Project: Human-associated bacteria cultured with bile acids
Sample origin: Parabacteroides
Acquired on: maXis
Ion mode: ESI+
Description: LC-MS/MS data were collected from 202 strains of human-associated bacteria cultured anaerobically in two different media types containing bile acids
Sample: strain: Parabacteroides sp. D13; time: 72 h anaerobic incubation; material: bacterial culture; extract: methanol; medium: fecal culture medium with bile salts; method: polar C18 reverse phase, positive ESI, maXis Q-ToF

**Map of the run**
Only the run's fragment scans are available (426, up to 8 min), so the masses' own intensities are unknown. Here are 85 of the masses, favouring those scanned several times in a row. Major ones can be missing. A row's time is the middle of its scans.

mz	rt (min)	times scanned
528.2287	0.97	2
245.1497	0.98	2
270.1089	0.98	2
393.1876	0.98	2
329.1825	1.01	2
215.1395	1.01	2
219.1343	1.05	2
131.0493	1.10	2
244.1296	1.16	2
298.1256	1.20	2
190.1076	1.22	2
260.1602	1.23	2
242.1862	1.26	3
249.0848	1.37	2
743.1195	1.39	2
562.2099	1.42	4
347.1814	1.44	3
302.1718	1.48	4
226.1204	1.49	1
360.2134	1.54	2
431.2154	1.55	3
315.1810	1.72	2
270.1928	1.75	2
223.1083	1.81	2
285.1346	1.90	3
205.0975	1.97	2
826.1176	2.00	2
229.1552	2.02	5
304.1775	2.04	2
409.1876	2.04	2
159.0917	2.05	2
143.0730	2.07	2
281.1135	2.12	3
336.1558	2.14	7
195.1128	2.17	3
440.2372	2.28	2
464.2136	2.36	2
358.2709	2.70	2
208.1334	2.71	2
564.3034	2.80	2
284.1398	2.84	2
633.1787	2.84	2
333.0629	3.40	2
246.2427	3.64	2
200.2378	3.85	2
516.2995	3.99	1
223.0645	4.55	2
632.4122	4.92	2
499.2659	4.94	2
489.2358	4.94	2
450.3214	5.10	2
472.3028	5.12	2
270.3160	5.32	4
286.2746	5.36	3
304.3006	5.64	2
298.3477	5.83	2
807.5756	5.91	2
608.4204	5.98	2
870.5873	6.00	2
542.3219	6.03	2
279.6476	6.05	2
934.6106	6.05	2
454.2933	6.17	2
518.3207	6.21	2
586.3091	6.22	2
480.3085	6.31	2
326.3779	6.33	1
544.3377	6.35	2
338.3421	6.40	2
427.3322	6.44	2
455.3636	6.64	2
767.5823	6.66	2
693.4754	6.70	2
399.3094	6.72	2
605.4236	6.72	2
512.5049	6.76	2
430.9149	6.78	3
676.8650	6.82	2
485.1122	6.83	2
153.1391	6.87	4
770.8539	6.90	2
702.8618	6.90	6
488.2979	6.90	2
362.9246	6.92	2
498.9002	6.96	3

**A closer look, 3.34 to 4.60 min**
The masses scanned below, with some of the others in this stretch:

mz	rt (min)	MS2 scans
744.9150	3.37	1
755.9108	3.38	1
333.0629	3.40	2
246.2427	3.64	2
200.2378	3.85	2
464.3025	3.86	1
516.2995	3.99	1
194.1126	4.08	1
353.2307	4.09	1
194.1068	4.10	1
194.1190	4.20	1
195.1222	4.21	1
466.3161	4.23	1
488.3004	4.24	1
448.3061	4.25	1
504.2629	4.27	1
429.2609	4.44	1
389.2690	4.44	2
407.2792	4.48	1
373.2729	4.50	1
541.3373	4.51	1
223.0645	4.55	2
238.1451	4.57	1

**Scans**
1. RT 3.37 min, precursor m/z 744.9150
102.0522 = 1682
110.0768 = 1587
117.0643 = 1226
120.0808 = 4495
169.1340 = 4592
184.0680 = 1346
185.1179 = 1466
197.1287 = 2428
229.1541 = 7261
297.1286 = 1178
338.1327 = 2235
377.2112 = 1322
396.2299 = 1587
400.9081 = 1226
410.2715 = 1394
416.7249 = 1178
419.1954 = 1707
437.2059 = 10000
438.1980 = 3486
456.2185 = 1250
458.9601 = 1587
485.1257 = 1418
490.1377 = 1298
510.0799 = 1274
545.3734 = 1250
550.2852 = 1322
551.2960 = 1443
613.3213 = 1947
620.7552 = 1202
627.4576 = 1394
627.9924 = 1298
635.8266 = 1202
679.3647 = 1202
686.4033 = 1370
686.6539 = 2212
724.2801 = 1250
Low-mass fragments fit 169.1340 C9H17N2O+, 120.0808 C8H10N+. Often a marker: 120.0808 (phenylalanine immonium); isomers are possible.

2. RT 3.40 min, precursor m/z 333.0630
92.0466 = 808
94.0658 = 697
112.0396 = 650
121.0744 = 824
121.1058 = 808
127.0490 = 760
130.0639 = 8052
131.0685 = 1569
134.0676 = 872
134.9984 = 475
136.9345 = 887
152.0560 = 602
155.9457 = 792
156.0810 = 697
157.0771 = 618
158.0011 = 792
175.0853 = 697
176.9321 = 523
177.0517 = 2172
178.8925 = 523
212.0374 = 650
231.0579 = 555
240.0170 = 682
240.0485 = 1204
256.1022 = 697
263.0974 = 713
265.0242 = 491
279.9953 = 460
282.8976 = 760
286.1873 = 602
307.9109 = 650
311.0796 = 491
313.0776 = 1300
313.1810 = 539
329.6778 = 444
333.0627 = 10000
Ion formula C12H14N4NaO4S+; adduct and structure open. Another ion of the same compound would help confirm this.

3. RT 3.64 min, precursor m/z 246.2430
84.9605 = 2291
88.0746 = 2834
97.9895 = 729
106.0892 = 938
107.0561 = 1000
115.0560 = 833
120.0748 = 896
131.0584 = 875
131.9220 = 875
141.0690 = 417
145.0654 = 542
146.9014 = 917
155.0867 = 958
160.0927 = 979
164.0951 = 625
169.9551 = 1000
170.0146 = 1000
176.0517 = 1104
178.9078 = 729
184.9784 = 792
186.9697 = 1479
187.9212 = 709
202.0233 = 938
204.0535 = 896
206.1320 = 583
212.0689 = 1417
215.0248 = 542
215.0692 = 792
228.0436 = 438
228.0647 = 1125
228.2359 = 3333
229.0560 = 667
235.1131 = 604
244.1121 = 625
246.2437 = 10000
Ion formula probably C14H32NO2+.

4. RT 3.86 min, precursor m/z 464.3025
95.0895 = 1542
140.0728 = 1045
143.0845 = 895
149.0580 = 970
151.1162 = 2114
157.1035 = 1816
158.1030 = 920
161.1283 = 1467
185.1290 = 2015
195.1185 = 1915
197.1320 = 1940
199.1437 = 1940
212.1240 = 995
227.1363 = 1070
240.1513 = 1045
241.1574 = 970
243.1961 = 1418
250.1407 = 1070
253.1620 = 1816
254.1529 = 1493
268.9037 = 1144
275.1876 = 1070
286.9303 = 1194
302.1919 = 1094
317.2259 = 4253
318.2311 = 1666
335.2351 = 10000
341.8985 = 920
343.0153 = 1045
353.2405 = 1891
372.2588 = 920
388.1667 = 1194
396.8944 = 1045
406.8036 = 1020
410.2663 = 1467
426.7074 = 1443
Ion formula C26H42NO6+; adduct and structure open. A better scan would help confirm this.

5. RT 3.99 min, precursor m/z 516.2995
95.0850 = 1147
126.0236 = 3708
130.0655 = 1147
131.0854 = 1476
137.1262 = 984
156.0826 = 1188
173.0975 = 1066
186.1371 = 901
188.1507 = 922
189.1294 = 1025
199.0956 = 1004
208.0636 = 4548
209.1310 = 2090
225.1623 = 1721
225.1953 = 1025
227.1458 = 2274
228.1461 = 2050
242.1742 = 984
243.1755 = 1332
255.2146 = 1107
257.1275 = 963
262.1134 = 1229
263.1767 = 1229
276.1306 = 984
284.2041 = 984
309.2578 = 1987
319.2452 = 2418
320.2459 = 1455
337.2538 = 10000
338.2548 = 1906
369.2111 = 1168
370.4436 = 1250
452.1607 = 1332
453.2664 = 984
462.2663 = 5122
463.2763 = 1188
Losses from the precursor: 3 H2O to 462.2663. Peaks explained: 462.2663 C26H40NO4S+, 337.2538 C24H33O+, 319.2452 C21H35S+, 208.0636 C7H14NO4S+. [M+H]+ of C26H45NO7S; a weak lead is Taurocholic acid, CC(CCC(=O)NCCS(=O)(=O)O)C1CCC2C3C(O)CC4CC(O)CCC4(C)C3CC(O)C12C or something close to it. Estimated probability 0.58. Class: Steroids and steroid derivatives.

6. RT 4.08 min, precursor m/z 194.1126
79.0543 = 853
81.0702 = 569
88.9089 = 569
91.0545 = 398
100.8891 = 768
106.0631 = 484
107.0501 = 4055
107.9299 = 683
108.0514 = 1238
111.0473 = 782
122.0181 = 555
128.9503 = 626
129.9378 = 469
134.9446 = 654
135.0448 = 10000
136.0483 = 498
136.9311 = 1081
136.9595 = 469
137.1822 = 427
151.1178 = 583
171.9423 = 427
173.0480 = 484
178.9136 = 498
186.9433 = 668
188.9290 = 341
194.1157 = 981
Not annotated.

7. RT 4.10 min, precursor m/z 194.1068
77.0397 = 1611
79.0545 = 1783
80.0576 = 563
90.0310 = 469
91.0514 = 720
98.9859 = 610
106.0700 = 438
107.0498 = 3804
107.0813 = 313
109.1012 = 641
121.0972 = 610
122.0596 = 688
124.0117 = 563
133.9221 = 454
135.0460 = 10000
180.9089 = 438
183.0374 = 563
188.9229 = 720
Low-mass fragments fit 121.0972 C4H13N2O2+.

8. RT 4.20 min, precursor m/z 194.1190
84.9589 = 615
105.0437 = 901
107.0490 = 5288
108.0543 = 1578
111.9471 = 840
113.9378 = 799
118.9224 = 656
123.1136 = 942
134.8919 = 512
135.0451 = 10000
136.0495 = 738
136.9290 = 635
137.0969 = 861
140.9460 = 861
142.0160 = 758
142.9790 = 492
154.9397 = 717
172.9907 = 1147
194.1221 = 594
Losses from the precursor: C3H9N to 135.0451. Low-mass fragments fit 137.0969 C9H13O+, 107.0490 C7H7O+.

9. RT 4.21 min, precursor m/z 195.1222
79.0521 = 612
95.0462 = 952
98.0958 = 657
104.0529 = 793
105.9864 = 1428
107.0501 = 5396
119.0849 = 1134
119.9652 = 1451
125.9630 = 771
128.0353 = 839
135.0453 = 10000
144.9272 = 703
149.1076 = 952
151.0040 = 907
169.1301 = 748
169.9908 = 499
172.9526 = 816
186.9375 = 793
Low-mass fragments fit 98.0958 C6H12N+.

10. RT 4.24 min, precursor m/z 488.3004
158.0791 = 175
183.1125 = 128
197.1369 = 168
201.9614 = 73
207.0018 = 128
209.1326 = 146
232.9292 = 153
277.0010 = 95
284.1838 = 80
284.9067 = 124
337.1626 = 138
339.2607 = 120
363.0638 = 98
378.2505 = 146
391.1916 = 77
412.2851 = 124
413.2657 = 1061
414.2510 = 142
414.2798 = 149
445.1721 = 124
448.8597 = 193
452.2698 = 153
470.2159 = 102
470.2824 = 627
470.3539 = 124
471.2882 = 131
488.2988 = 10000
Fragment formulas: 413.2657 C24H38NaO4+, 209.1326 C16H17+, 158.0791 C5H13NNaO3+. Ion formula probably C26H43NNaO6+.

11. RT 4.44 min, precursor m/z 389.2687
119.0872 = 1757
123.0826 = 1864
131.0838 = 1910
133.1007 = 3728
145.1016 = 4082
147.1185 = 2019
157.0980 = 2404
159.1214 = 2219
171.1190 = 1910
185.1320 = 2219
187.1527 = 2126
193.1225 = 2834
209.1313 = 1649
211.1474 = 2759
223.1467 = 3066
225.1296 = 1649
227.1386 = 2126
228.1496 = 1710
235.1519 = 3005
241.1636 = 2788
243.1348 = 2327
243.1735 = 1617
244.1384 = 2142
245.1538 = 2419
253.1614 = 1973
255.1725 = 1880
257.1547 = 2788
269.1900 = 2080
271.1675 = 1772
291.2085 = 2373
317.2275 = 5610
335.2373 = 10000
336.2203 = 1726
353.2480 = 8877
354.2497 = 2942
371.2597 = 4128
Losses from the precursor: 2 H2O to 353.2480, 3 H2O to 335.2373. Fragments: 371.2597 C24H35O3+, 353.2480 C24H33O2+, 335.2373 C24H31O+, 317.2275 C24H29+. [M+H-H2O]+ of C24H38O5, probably 7-Ketodeoxycholic acid, CC(CCC(=O)O)C1CCC2C3C(=O)CC4CC(O)CCC4(C)C3CC(O)C12C.

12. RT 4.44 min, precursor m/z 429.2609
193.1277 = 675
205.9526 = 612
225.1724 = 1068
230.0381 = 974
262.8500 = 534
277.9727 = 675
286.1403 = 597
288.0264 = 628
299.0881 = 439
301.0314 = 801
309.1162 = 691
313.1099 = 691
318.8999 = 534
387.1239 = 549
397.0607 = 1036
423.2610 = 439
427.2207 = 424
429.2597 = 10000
Ion formula C24H38NaO5+; adduct and structure open. A better scan would help confirm this.

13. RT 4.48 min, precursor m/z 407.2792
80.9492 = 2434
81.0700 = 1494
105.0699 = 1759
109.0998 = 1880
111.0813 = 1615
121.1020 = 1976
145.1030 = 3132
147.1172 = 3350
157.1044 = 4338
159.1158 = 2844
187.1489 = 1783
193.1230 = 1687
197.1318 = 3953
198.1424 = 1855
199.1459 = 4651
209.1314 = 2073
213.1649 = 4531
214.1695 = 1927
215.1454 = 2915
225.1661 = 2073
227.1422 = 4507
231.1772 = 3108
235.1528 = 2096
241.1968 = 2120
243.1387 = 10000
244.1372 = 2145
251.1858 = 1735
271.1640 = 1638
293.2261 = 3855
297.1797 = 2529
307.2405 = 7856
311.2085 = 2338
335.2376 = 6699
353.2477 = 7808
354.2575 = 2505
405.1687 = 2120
Losses from the precursor: 3 H2O to 353.2477. Assigned ions: 353.2477 C24H33O2+, 335.2376 C24H31O+, 293.2261 C22H29+, 213.1649 C16H21+, 197.1318 C15H17+, 147.1172 C11H15+. Ion formula C24H39O5+; adduct and structure open.

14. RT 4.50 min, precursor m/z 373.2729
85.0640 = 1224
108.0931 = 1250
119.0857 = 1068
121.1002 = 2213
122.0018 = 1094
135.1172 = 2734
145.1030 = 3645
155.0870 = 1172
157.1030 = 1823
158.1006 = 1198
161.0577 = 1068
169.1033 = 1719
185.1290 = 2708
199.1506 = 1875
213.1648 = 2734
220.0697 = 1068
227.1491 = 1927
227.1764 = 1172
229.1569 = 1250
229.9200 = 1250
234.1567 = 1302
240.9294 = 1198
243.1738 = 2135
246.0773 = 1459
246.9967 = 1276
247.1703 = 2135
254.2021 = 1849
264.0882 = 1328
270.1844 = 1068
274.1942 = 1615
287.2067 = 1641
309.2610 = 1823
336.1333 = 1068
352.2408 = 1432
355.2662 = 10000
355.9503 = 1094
Peaks explained: 213.1648 C16H21+, 135.1172 C10H15+. Ion formula probably C24H37O3+. Much of the strong signal is not assigned to this ion.

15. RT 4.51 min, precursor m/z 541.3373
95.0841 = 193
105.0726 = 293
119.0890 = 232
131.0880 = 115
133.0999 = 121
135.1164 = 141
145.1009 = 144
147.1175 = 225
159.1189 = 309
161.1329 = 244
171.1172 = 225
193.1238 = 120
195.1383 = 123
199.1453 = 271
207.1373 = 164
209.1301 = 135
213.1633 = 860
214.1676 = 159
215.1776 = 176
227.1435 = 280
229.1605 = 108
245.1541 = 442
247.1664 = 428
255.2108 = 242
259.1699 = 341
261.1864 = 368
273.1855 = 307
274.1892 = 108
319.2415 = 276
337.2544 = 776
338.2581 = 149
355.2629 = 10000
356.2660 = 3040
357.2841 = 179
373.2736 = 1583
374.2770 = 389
Assigned ions: 373.2736 C24H37O3+, 245.1541 C16H21O2+, 213.1633 C16H21+. C29H49O9+; most likely C29H48O9 as [M+H]+. No structure assigned. Much of the strong signal is not assigned to this ion.

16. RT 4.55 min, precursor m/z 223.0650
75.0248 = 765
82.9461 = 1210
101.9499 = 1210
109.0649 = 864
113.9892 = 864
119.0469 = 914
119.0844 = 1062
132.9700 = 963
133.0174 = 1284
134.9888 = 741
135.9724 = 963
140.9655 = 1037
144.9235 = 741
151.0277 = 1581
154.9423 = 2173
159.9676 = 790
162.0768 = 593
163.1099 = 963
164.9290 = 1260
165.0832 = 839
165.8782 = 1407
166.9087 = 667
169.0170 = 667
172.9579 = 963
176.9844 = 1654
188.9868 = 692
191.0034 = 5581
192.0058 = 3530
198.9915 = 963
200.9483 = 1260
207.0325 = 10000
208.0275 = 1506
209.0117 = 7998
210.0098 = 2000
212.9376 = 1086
Fragment formulas: 207.0325 C8H15S3+, 169.0170 C5H13S3+. Ion formula probably C9H19S3+. Much of the strong signal is not assigned to this ion.

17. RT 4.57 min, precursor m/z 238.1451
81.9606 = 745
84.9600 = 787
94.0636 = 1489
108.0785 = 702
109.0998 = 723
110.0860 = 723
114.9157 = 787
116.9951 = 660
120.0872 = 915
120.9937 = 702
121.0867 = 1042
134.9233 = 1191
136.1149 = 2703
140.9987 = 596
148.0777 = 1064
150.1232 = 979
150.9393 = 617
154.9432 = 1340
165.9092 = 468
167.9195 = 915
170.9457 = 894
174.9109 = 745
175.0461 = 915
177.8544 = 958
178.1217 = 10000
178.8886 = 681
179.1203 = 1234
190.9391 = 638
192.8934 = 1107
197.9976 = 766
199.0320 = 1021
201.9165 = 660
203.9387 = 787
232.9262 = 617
Ion formula C13H20NO3+; adduct and structure open. A better scan would help confirm this.

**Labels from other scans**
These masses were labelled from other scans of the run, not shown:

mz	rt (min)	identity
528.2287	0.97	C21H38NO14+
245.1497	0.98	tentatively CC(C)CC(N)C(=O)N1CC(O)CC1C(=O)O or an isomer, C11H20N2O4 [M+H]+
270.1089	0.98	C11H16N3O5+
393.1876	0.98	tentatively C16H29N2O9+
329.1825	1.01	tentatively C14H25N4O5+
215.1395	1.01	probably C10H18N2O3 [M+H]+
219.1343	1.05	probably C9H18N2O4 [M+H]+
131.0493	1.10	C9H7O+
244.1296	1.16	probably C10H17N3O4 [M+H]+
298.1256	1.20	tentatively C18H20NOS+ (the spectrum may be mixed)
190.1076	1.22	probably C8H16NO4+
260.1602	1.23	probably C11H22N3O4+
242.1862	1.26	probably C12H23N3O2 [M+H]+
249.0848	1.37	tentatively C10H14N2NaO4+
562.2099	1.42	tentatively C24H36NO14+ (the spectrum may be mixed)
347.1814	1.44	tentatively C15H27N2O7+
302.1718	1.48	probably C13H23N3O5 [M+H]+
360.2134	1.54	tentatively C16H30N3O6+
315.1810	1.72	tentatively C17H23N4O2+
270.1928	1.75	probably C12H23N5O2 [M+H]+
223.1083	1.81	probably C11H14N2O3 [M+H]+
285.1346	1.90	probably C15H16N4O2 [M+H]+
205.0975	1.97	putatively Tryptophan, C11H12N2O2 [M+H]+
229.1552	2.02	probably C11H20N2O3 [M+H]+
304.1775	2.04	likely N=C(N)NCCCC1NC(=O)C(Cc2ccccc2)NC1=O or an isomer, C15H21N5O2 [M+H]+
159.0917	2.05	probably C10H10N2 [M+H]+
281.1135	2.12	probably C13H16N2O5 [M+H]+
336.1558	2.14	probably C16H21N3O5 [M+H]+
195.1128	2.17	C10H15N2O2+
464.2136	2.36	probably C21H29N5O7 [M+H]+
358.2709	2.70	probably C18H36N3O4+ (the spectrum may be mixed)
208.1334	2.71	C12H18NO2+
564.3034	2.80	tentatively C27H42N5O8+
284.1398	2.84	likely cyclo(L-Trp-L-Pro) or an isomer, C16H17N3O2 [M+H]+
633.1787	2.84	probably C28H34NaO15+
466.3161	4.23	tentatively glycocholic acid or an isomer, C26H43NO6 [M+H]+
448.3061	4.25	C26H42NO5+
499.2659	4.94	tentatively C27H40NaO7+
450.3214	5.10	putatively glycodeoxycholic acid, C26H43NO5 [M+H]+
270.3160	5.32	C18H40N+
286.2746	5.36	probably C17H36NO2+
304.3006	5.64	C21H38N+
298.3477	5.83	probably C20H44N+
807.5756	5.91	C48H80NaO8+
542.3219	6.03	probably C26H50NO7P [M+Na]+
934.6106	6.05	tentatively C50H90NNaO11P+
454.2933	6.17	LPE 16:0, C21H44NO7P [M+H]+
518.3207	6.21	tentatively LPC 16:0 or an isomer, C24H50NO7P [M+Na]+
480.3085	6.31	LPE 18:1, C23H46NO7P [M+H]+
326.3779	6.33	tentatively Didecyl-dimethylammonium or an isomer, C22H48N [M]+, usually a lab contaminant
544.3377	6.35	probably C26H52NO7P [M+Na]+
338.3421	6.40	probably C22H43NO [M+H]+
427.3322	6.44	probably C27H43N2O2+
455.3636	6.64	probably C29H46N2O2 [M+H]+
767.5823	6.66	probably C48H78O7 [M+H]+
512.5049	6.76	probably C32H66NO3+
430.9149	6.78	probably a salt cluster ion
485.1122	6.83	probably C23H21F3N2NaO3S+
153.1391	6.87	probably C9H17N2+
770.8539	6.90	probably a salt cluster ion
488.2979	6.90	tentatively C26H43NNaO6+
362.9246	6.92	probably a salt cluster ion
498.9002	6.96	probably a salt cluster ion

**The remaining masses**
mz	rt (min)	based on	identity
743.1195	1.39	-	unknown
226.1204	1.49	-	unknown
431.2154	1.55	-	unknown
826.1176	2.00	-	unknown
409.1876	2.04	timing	probably [2M+H]+ of the molecule that gives 205.0975 (putatively Tryptophan)
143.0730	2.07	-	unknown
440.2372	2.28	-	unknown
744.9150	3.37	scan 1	unknown
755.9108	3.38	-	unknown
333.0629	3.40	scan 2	probably C12H14N4NaO4S+
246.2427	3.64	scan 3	tentatively C14H32NO2+
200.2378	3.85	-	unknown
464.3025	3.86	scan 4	probably C26H42NO6+
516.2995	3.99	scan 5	tentatively Taurocholic acid or an isomer, C26H45NO7S [M+H]+
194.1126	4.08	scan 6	unknown
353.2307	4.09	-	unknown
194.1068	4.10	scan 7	unknown
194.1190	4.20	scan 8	unknown
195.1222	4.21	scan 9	unknown
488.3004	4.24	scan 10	tentatively C26H43NNaO6+
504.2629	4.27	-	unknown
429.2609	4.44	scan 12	probably C24H38NaO5+
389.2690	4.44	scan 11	likely 7-Ketodeoxycholic acid, C24H38O5 [M+H-H2O]+
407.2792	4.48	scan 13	probably C24H39O5+
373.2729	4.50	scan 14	tentatively C24H37O3+ (the spectrum may be mixed)
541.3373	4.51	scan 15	probably C29H48O9 [M+H]+ (the spectrum may be mixed)
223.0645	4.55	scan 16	tentatively C9H19S3+ (the spectrum may be mixed)
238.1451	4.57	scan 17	probably C13H20NO3+
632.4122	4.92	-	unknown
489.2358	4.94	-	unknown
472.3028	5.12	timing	probably [M+Na]+ of the molecule that gives 450.3214 (putatively glycodeoxycholic acid)
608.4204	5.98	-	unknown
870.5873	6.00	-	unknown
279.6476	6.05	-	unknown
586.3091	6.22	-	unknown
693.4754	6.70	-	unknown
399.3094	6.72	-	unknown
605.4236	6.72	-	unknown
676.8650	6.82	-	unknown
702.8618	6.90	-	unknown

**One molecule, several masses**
- At 1.97 min, 2 masses probably come from one molecule, putatively Tryptophan (C11H12N2O2): 205.0975 [M+H]+ and 409.1876 [2M+H]+.
- At 5.10 min, 2 masses probably come from one molecule, putatively glycodeoxycholic acid (C26H43NO5): 450.3214 [M+H]+ and 472.3028 [M+Na]+.